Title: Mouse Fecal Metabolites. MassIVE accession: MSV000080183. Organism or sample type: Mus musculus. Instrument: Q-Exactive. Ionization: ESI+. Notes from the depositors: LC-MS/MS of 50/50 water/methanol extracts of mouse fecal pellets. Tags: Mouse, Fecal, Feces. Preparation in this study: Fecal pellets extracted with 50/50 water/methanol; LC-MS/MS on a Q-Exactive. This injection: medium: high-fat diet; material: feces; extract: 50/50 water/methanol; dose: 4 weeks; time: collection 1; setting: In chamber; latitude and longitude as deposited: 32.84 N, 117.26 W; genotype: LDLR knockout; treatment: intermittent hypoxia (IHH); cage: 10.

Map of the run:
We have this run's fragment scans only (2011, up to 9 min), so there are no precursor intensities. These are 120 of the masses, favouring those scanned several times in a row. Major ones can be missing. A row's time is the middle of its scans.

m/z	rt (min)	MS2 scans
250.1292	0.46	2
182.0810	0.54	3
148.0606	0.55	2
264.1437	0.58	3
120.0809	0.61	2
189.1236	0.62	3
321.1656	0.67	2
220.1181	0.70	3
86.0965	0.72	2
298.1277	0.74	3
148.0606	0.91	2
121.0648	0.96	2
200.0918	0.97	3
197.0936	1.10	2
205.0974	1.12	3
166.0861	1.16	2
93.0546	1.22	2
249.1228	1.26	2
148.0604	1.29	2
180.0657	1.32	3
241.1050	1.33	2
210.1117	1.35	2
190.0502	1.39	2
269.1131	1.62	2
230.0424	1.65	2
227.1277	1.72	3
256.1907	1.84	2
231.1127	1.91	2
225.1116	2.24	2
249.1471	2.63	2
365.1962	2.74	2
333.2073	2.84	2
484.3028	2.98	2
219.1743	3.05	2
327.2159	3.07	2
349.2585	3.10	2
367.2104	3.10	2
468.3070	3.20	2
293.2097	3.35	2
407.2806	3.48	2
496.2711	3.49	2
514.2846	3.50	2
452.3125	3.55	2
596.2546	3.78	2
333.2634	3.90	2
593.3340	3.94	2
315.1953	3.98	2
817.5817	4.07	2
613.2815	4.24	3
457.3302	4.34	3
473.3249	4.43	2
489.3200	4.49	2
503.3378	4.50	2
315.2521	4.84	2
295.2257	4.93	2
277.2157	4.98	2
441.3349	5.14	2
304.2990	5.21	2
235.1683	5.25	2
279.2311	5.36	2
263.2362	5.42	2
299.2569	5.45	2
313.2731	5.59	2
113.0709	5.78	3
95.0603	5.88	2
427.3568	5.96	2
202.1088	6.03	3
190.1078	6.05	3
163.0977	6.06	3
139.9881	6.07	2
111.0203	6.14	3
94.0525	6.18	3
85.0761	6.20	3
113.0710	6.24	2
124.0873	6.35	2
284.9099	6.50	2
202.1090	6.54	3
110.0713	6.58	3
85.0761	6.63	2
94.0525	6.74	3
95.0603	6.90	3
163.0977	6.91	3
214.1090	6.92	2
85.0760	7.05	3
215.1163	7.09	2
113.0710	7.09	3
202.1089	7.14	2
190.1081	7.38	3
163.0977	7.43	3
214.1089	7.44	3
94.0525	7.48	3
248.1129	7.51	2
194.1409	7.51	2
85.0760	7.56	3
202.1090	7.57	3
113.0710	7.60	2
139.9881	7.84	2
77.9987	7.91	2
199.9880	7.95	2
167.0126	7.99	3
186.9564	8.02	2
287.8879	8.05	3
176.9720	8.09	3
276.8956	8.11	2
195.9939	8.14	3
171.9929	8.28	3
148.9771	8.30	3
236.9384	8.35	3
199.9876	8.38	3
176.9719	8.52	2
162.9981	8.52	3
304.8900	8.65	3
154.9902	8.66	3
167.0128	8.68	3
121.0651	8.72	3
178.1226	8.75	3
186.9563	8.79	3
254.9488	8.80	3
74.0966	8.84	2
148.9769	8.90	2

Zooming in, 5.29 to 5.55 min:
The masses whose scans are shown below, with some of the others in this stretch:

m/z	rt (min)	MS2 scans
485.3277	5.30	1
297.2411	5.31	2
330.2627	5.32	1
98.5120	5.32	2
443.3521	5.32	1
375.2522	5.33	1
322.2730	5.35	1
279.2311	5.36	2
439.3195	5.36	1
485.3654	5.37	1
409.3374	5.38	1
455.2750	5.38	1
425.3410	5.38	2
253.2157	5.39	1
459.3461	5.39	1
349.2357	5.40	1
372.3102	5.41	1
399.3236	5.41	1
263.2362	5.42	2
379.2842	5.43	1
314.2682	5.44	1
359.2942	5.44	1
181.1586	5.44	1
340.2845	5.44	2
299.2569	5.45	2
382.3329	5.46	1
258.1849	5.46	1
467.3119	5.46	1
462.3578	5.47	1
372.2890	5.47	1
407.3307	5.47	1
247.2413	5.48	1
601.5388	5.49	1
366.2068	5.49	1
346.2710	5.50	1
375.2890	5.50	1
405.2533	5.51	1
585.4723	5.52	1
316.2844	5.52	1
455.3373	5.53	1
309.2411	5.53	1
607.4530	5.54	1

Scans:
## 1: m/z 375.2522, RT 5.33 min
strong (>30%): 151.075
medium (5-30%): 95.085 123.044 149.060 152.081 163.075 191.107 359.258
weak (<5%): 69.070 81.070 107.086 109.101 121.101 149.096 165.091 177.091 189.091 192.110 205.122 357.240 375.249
Best ion formula, uncertain: C23H35O4+. Estimated probability 0.87.
Fragment ions: 375.249 = C23H35O4+ precursor; 191.107 = C12H15O2+ (loss of C11H20O2); 177.091 = C11H13O2+ (loss of C12H22O2); 163.075 = C10H11O2+; 151.075 = C9H11O2+; 149.060 = C9H9O2+; 123.044 = C7H7O2+; 95.085 = C7H11+; 81.070 = C6H9+

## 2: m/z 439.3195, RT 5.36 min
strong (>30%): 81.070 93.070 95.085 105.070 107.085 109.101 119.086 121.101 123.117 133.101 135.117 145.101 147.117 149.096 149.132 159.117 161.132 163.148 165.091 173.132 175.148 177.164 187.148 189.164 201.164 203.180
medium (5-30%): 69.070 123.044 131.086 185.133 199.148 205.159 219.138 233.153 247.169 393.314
Composition C29H43O3+; not identified further. Estimated probability 0.99.
Fragment ions: 393.314 = C28H41O+ (loss of CH2O2); 247.169 = C16H23O2+ (loss of C13H20O); 233.153 = C15H21O2+; 219.138 = C14H19O2+; 205.159 = C14H21O+; 203.180 = C15H23+; 201.164 = C15H21+; 199.148 = C15H19+; 189.164 = C14H21+; 187.148 = C14H19+; 185.133 = C14H17+; 177.164 = C13H21+; 175.148 = C13H19+; 173.132 = C13H17+; 165.091 = C10H13O2+; 163.148 = C12H19+; 161.132 = C12H17+; 159.117 = C12H15+; 149.132 = C11H17+; 149.096 = C10H13O+; 147.117 = C11H15+; 145.101 = C11H13+; 135.117 = C10H15+; 133.101 = C10H13+; 131.086 = C10H11+; 123.117 = C9H15+; 123.044 = C7H7O2+; 119.086 = C9H11+; 109.101 = C8H13+; 107.085 = C8H11+; 105.070 = C8H9+; 95.085 = C7H11+; 93.070 = C7H9+; 81.070 = C6H9+; 69.070 = C5H9+

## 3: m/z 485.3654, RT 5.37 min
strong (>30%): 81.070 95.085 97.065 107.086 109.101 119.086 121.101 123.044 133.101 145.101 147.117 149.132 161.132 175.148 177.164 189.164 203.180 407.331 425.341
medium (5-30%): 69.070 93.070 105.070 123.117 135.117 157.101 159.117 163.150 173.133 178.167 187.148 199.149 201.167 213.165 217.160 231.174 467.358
Composition C31H49O4+; not identified further. Estimated probability 1.00. Class: Prenol lipids.
Fragment ions: 425.341 = C29H45O2+ (loss of C2H4O2); 407.331 = C29H43O+ (loss of C2H6O3); 231.174 = C16H23O+; 217.160 = C15H21O+; 213.165 = C16H21+; 203.180 = C15H23+; 199.149 = C15H19+; 189.164 = C14H21+; 187.148 = C14H19+; 177.164 = C13H21+; 175.148 = C13H19+; 173.133 = C13H17+; 161.132 = C12H17+; 159.117 = C12H15+; 157.101 = C12H13+; 149.132 = C11H17+; 147.117 = C11H15+; 145.101 = C11H13+; 135.117 = C10H15+; 133.101 = C10H13+; 123.117 = C9H15+; 123.044 = C7H7O2+; 119.086 = C9H11+; 109.101 = C8H13+; 107.086 = C8H11+; 105.070 = C8H9+; 97.065 = C6H9O+; 95.085 = C7H11+; 93.070 = C7H9+; 81.070 = C6H9+; 69.070 = C5H9+

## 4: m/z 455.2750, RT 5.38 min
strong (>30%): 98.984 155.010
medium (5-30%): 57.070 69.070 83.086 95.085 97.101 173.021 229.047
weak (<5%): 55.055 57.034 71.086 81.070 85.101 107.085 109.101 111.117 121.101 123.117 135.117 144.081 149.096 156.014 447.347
Likely formula C21H43O8P ([M+H]+, ion C21H44O8P+). Estimated probability 0.96.
Fragment ions: 229.047 = C6H14O7P+; 173.021 = C3H10O6P+; 155.010 = C3H8O5P+; 111.117 = C8H15+; 109.101 = C8H13+; 98.984 = H4O4P+; 97.101 = C7H13+; 95.085 = C7H11+; 83.086 = C6H11+; 81.070 = C6H9+; 69.070 = C5H9+; 57.070 = C4H9+; 57.034 = C3H5O+

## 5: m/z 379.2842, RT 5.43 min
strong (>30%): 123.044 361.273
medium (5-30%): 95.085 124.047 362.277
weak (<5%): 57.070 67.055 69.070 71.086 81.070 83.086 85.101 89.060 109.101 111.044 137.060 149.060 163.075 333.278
Composition C23H39O4+; not identified further. Estimated probability 0.93.
Fragment ions: 361.273 = C23H37O3+ (loss of H2O); 123.044 = C7H7O2+; 95.085 = C7H11+; 81.070 = C6H9+; 57.070 = C4H9+

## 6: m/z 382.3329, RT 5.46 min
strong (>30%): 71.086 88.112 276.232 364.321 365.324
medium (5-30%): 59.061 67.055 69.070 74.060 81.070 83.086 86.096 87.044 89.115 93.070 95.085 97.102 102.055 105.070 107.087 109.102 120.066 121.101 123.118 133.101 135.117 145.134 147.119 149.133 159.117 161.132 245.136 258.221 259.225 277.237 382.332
Likely formula C23H43NO3 ([M+H]+, ion C23H44NO3+). Estimated probability 0.85.
Fragment ions: 382.332 = C23H44NO3+ precursor; 364.321 = C23H42NO2+ (loss of H2O); 161.132 = C12H17+; 159.117 = C12H15+; 149.133 = C11H17+; 135.117 = C10H15+; 133.101 = C10H13+; 120.066 = C4H10NO3+; 109.102 = C8H13+; 107.087 = C8H11+; 105.070 = C8H9+; 102.055 = C4H8NO2+; 97.102 = C7H13+; 95.085 = C7H11+; 93.070 = C7H9+; 88.112 = C5H14N+; 87.044 = C4H7O2+; 86.096 = C5H12N+; 83.086 = C6H11+; 81.070 = C6H9+; 74.060 = C3H8NO+; 71.086 = C5H11+; 69.070 = C5H9+; 67.055 = C5H7+

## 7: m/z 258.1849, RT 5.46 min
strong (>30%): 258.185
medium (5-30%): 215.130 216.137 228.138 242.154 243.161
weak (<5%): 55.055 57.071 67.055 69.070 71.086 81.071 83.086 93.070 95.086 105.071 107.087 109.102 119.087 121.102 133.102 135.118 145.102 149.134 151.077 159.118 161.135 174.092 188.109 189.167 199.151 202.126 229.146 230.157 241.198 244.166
Composition C17H24NO+; not identified further. Estimated probability 0.99.
Fragment ions: 258.185 = C17H24NO+ precursor; 242.154 = C16H20NO+ (loss of CH4); 228.138 = C15H18NO+ (loss of C2H6); 216.137 = C14H18NO+ (loss of C3H6); 174.092 = C11H12NO+ (loss of C6H12); 159.118 = C12H15+ (loss of C5H9NO); 149.134 = C11H17+ (loss of C6H7NO); 145.102 = C11H13+ (loss of C6H11NO); 135.118 = C10H15+ (loss of C7H9NO); 133.102 = C10H13+ (loss of C7H11NO); 119.087 = C9H11+ (loss of C8H13NO); 109.102 = C8H13+ (loss of C9H11NO); 105.071 = C8H9+ (loss of C9H15NO); 95.086 = C7H11+ (loss of C10H13NO); 93.070 = C7H9+ (loss of C10H15NO); 83.086 = C6H11+ (loss of C11H13NO); 81.071 = C6H9+ (loss of C11H15NO); 71.086 = C5H11+ (loss of C12H13NO); 69.070 = C5H9+ (loss of C12H15NO); 67.055 = C5H7+ (loss of C12H17NO); 57.071 = C4H9+; 55.055 = C4H7+

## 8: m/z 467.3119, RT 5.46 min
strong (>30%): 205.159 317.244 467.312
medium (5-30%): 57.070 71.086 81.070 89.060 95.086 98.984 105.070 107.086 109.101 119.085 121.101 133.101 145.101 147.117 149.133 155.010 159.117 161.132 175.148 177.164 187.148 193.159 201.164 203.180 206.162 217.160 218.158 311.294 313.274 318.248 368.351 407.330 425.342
Best ion formula, uncertain: C28H44NaO4+. This ion alone may not settle the call. Estimated probability 0.71.
Fragment ions: 467.312 = C28H44NaO4+ precursor; 317.244 = C19H34NaO2+ (loss of C9H10O2); 313.274 = C19H37O3+ (loss of C9H7NaO); 311.294 = C20H39O2+ (loss of C8H5NaO2); 217.160 = C15H21O+; 205.159 = C14H21O+; 203.180 = C15H23+; 201.164 = C15H21+; 193.159 = C13H21O+; 187.148 = C14H19+; 177.164 = C13H21+; 175.148 = C13H19+; 161.132 = C12H17+; 159.117 = C12H15+; 149.133 = C11H17+; 147.117 = C11H15+; 145.101 = C11H13+; 133.101 = C10H13+; 119.085 = C9H11+; 109.101 = C8H13+; 107.086 = C8H11+; 105.070 = C8H9+; 95.086 = C7H11+; 81.070 = C6H9+; 71.086 = C5H11+; 57.070 = C4H9+

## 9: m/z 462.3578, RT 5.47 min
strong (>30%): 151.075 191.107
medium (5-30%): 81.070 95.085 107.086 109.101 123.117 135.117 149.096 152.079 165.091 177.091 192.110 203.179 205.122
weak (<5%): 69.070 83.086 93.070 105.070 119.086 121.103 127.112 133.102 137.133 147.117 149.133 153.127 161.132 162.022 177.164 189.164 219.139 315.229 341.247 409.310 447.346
Likely formula C28H44O4 ([M+NH4]+, ion C28H48NO4+). Estimated probability 0.98. Class: Prenol lipids.
Fragment ions: 219.139 = C14H19O2+; 205.122 = C13H17O2+; 203.179 = C15H23+; 191.107 = C12H15O2+; 177.091 = C11H13O2+; 165.091 = C10H13O2+; 153.127 = C10H17O+; 151.075 = C9H11O2+; 149.133 = C11H17+; 149.096 = C10H13O+; 135.117 = C10H15+; 133.102 = C10H13+; 127.112 = C8H15O+; 123.117 = C9H15+; 119.086 = C9H11+; 109.101 = C8H13+; 107.086 = C8H11+; 95.085 = C7H11+; 93.070 = C7H9+; 81.070 = C6H9+

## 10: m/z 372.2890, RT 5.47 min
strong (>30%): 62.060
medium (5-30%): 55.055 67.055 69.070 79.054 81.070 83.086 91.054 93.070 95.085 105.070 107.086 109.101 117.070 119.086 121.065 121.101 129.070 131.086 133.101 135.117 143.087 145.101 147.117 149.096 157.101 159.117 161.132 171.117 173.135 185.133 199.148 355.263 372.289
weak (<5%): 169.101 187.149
N-acylethanolamine; NAE 22:6; C24H37NO2; [M+H]+. The chain is known only by its carbons and double bonds.
Fragment ions: 372.289 = C24H38NO2+ precursor; 355.263 = C24H35O2+ (loss of NH3); 199.148 = C15H19+ (loss of C9H19NO2); 187.149 = C14H19+ (loss of C10H19NO2); 185.133 = C14H17+ (loss of C10H21NO2); 171.117 = C13H15+; 169.101 = C13H13+; 161.132 = C12H17+; 159.117 = C12H15+; 157.101 = C12H13+; 149.096 = C10H13O+; 147.117 = C11H15+; 145.101 = C11H13+; 135.117 = C10H15+; 133.101 = C10H13+; 131.086 = C10H11+; 129.070 = C10H9+; 121.065 = C8H9O+; 119.086 = C9H11+; 117.070 = C9H9+; 109.101 = C8H13+; 107.086 = C8H11+; 105.070 = C8H9+; 95.085 = C7H11+; 93.070 = C7H9+; 91.054 = C7H7+; 83.086 = C6H11+; 81.070 = C6H9+; 79.054 = C6H7+; 69.070 = C5H9+; 67.055 = C5H7+; 62.060 = C2H8NO+; 55.055 = C4H7+

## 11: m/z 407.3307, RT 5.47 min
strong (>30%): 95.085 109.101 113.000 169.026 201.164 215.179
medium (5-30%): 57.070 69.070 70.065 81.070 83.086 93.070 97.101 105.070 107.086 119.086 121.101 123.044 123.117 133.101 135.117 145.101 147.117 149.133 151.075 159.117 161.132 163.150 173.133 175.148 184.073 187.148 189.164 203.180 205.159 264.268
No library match. No formula scored well. By mass alone: 173.133 C13H17+, 161.132 C12H17+, 159.117 C12H15+, 149.133 C11H17+, 147.117 C11H15+, 145.101 C11H13+, 135.117 C10H15+, 133.101 C10H13+, 123.117 C9H15+, 119.086 C9H11+, 109.101 C8H13+, 107.086 C8H11+, 105.070 C8H9+, 97.101 C7H13+, 95.085 C7H11+, 93.070 C7H9+, 83.086 C6H11+, 81.070 C6H9+, 70.065 C4H8N+, 69.070 C5H9+, 57.070 C4H9+.

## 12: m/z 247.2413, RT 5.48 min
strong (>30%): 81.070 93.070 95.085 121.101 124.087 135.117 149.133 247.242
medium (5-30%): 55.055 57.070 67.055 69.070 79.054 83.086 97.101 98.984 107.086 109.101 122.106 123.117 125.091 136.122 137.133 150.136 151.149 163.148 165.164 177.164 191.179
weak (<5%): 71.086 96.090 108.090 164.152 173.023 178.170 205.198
Composition C18H31+; not identified further. Estimated probability 1.00.
Fragment ions: 247.242 = C18H31+ precursor; 191.179 = C14H23+ (loss of C4H8); 177.164 = C13H21+ (loss of C5H10); 165.164 = C12H21+ (loss of C6H10); 163.148 = C12H19+ (loss of C6H12); 151.149 = C11H19+ (loss of C7H12); 149.133 = C11H17+ (loss of C7H14); 137.133 = C10H17+ (loss of C8H14); 135.117 = C10H15+ (loss of C8H16); 123.117 = C9H15+ (loss of C9H16); 109.101 = C8H13+ (loss of C10H18); 107.086 = C8H11+ (loss of C10H20); 97.101 = C7H13+ (loss of C11H18); 95.085 = C7H11+ (loss of C11H20); 93.070 = C7H9+ (loss of C11H22); 83.086 = C6H11+ (loss of C12H20); 81.070 = C6H9+ (loss of C12H22); 79.054 = C6H7+ (loss of C12H24); 69.070 = C5H9+ (loss of C13H22); 67.055 = C5H7+ (loss of C13H24); 57.070 = C4H9+ (loss of C14H22); 55.055 = C4H7+ (loss of C14H24)

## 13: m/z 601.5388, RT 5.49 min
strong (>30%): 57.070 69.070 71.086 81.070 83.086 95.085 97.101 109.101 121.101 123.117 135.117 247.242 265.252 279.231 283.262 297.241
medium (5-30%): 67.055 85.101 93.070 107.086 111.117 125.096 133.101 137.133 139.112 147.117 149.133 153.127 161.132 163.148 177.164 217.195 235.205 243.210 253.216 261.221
Best ion formula, uncertain: C36H73O6+. Estimated probability 0.69.
Fragment ions: 297.241 = C18H33O3+; 283.262 = C18H35O2+; 279.231 = C18H31O2+; 265.252 = C18H33O+; 261.221 = C18H29O+; 253.216 = C16H29O2+; 247.242 = C18H31+; 243.210 = C18H27+; 235.205 = C16H27O+; 217.195 = C16H25+; 177.164 = C13H21+; 163.148 = C12H19+; 161.132 = C12H17+; 153.127 = C10H17O+; 149.133 = C11H17+; 147.117 = C11H15+; 139.112 = C9H15O+; 137.133 = C10H17+; 135.117 = C10H15+; 133.101 = C10H13+; 125.096 = C8H13O+; 123.117 = C9H15+; 111.117 = C8H15+; 109.101 = C8H13+; 107.086 = C8H11+; 97.101 = C7H13+; 95.085 = C7H11+; 93.070 = C7H9+; 85.101 = C6H13+; 83.086 = C6H11+; 81.070 = C6H9+; 71.086 = C5H11+; 69.070 = C5H9+; 67.055 = C5H7+; 57.070 = C4H9+

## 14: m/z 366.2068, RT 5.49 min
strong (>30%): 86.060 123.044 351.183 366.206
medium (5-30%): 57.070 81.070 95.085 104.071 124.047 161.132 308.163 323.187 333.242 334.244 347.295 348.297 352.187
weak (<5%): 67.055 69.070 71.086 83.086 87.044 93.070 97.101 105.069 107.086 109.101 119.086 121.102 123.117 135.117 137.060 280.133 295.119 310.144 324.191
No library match. Tentative formulas, best first: C23H28NO3+ 0.58. Under C23H28NO3+: assigned ions: 310.144 C19H20NO3+, 308.163 C20H22NO2+, 161.132 C12H17+, 123.044 C7H7O2+, 109.101 C8H13+, 104.071 C4H10NO2+, 95.085 C7H11+, 86.060 C4H8NO+, 81.070 C6H9+, 69.070 C5H9+, 67.055 C5H7+, 57.070 C4H9+.

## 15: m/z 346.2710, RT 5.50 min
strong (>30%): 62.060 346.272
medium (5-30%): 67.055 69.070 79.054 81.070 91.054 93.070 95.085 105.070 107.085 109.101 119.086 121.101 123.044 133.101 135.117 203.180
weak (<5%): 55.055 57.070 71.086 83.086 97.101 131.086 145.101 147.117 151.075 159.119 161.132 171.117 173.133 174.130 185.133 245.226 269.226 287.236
A weak lead: NAE 18:2, C20H37NO2, [M+Na]+. This ion alone may not settle the call. Estimated probability 0.64.
Fragment ions: 346.272 = C20H37NNaO2+ precursor; 245.226 = C18H29+; 203.180 = C15H23+; 185.133 = C14H17+; 173.133 = C13H17+; 171.117 = C13H15+; 161.132 = C12H17+; 151.075 = C9H11O2+; 147.117 = C11H15+; 145.101 = C11H13+; 135.117 = C10H15+; 133.101 = C10H13+; 131.086 = C10H11+; 123.044 = C7H7O2+; 119.086 = C9H11+; 109.101 = C8H13+; 107.085 = C8H11+; 105.070 = C8H9+; 97.101 = C7H13+; 95.085 = C7H11+; 93.070 = C7H9+; 91.054 = C7H7+; 83.086 = C6H11+; 81.070 = C6H9+; 79.054 = C6H7+; 71.086 = C5H11+; 69.070 = C5H9+; 67.055 = C5H7+; 62.060 = C2H8NO+; 57.070 = C4H9+; 55.055 = C4H7+

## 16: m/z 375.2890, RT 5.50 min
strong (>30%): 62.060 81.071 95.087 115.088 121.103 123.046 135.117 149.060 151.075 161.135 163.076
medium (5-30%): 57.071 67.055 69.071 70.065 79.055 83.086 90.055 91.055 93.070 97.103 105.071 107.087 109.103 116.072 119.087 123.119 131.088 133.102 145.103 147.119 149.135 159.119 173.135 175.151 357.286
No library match. No formula scored well. By mass alone: 135.117 C10H15+, 133.102 C10H13+, 109.103 C8H13+, 107.087 C8H11+, 97.103 C7H13+, 95.087 C7H11+, 93.070 C7H9+, 91.055 C7H7+, 90.055 C3H8NO2+, 83.086 C6H11+, 81.071 C6H9+, 79.055 C6H7+, 70.065 C4H8N+, 69.071 C5H9+, 67.055 C5H7+, 62.060 C2H8NO+, 57.071 C4H9+.

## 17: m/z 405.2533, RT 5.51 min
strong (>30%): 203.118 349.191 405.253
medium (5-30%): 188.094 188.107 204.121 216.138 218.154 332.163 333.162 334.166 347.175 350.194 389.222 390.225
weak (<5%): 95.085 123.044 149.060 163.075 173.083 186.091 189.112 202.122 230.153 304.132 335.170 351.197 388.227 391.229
Likely formula C26H32N2O2 ([M+H]+, ion C26H33N2O2+). A better scan would help confirm this. Estimated probability 0.77.
Fragment ions: 405.253 = C26H33N2O2+ precursor; 389.222 = C25H29N2O2+ (loss of CH4); 388.227 = C26H30NO2+ (loss of NH3); 349.191 = C22H25N2O2+ (loss of C4H8); 347.175 = C22H23N2O2+ (loss of C4H10); 333.162 = C21H21N2O2+ (loss of C5H12); 332.163 = C22H22NO2+ (loss of C4H11N); 304.132 = C20H18NO2+ (loss of C6H15N); 218.154 = C14H20NO+ (loss of C12H13NO); 216.138 = C14H18NO+ (loss of C12H15NO); 203.118 = C12H15N2O+; 202.122 = C13H16NO+; 188.107 = C12H14NO+; 123.044 = C7H7O2+

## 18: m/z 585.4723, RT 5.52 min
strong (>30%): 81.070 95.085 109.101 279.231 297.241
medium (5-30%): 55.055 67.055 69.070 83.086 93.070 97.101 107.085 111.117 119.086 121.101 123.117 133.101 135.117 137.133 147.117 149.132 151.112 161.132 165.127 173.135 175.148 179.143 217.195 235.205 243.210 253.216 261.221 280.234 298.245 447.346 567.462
Best ion formula, uncertain: C34H65O7+.
Fragment ions: 567.462 = C34H63O6+ (loss of H2O); 297.241 = C18H33O3+; 279.231 = C18H31O2+; 261.221 = C18H29O+; 253.216 = C16H29O2+; 243.210 = C18H27+; 235.205 = C16H27O+; 217.195 = C16H25+; 179.143 = C12H19O+; 175.148 = C13H19+; 165.127 = C11H17O+; 161.132 = C12H17+; 151.112 = C10H15O+; 149.132 = C11H17+; 147.117 = C11H15+; 137.133 = C10H17+; 135.117 = C10H15+; 133.101 = C10H13+; 123.117 = C9H15+; 119.086 = C9H11+; 111.117 = C8H15+; 109.101 = C8H13+; 107.085 = C8H11+; 97.101 = C7H13+; 95.085 = C7H11+; 93.070 = C7H9+; 83.086 = C6H11+; 81.070 = C6H9+; 69.070 = C5H9+; 67.055 = C5H7+; 55.055 = C4H7+

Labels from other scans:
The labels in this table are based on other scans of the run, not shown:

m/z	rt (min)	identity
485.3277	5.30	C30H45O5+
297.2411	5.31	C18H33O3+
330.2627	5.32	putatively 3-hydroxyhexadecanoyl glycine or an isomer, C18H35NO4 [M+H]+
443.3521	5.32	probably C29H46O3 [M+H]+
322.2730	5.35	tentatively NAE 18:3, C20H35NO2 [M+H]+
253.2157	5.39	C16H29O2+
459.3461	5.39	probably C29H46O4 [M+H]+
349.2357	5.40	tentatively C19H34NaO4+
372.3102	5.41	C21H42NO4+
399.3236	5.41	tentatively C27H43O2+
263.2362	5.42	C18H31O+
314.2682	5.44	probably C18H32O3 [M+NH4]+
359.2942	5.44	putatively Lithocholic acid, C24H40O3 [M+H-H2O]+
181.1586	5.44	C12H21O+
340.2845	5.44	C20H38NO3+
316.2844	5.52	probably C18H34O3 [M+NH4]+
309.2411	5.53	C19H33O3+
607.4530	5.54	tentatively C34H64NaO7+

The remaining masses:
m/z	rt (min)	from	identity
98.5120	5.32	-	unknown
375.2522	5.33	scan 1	tentatively C23H35O4+
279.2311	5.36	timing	probably [M+H-H2O]+ of the molecule that gives 314.2682 (C18H32O3)
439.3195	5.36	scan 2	C29H43O3+
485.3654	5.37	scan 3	C31H49O4+
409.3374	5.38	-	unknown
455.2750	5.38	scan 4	probably C21H43O8P [M+H]+
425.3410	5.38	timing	probably [M+H-H2O]+ of the molecule that gives 443.3521 (C29H46O3)
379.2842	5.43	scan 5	C23H39O4+
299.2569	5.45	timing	probably [M+H]+ of the molecule that gives 316.2844 (C18H34O3)
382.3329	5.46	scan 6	probably C23H43NO3 [M+H]+
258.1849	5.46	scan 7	C17H24NO+
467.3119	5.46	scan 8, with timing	probably [M+Na]+ of the molecule that gives 462.3578 (C28H44O4)
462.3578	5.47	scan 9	probably C28H44O4 [M+NH4]+
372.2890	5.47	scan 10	NAE 22:6, C24H37NO2 [M+H]+
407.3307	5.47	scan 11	unknown
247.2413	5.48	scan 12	C18H31+
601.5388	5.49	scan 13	tentatively C36H73O6+
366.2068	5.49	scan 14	unknown
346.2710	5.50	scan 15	tentatively NAE 18:2, C20H37NO2 [M+Na]+
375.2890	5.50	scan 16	unknown
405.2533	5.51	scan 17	probably C26H32N2O2 [M+H]+
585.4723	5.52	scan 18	tentatively C34H65O7+
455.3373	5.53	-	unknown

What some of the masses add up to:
- At 5.32 min, 2 masses probably come from one molecule, C29H46O3: 443.3521 [M+H]+ and 425.3410 [M+H-H2O]+.
- At 5.44 min, 2 masses probably come from one molecule, C18H32O3: 314.2682 [M+NH4]+ and 279.2311 [M+H-H2O]+.
- At 5.47 min, 2 masses probably come from one molecule, C28H44O4: 462.3578 [M+NH4]+ and 467.3119 [M+Na]+.
- At 5.52 min, 2 masses probably come from one molecule, C18H34O3: 316.2844 [M+NH4]+ and 299.2569 [M+H]+.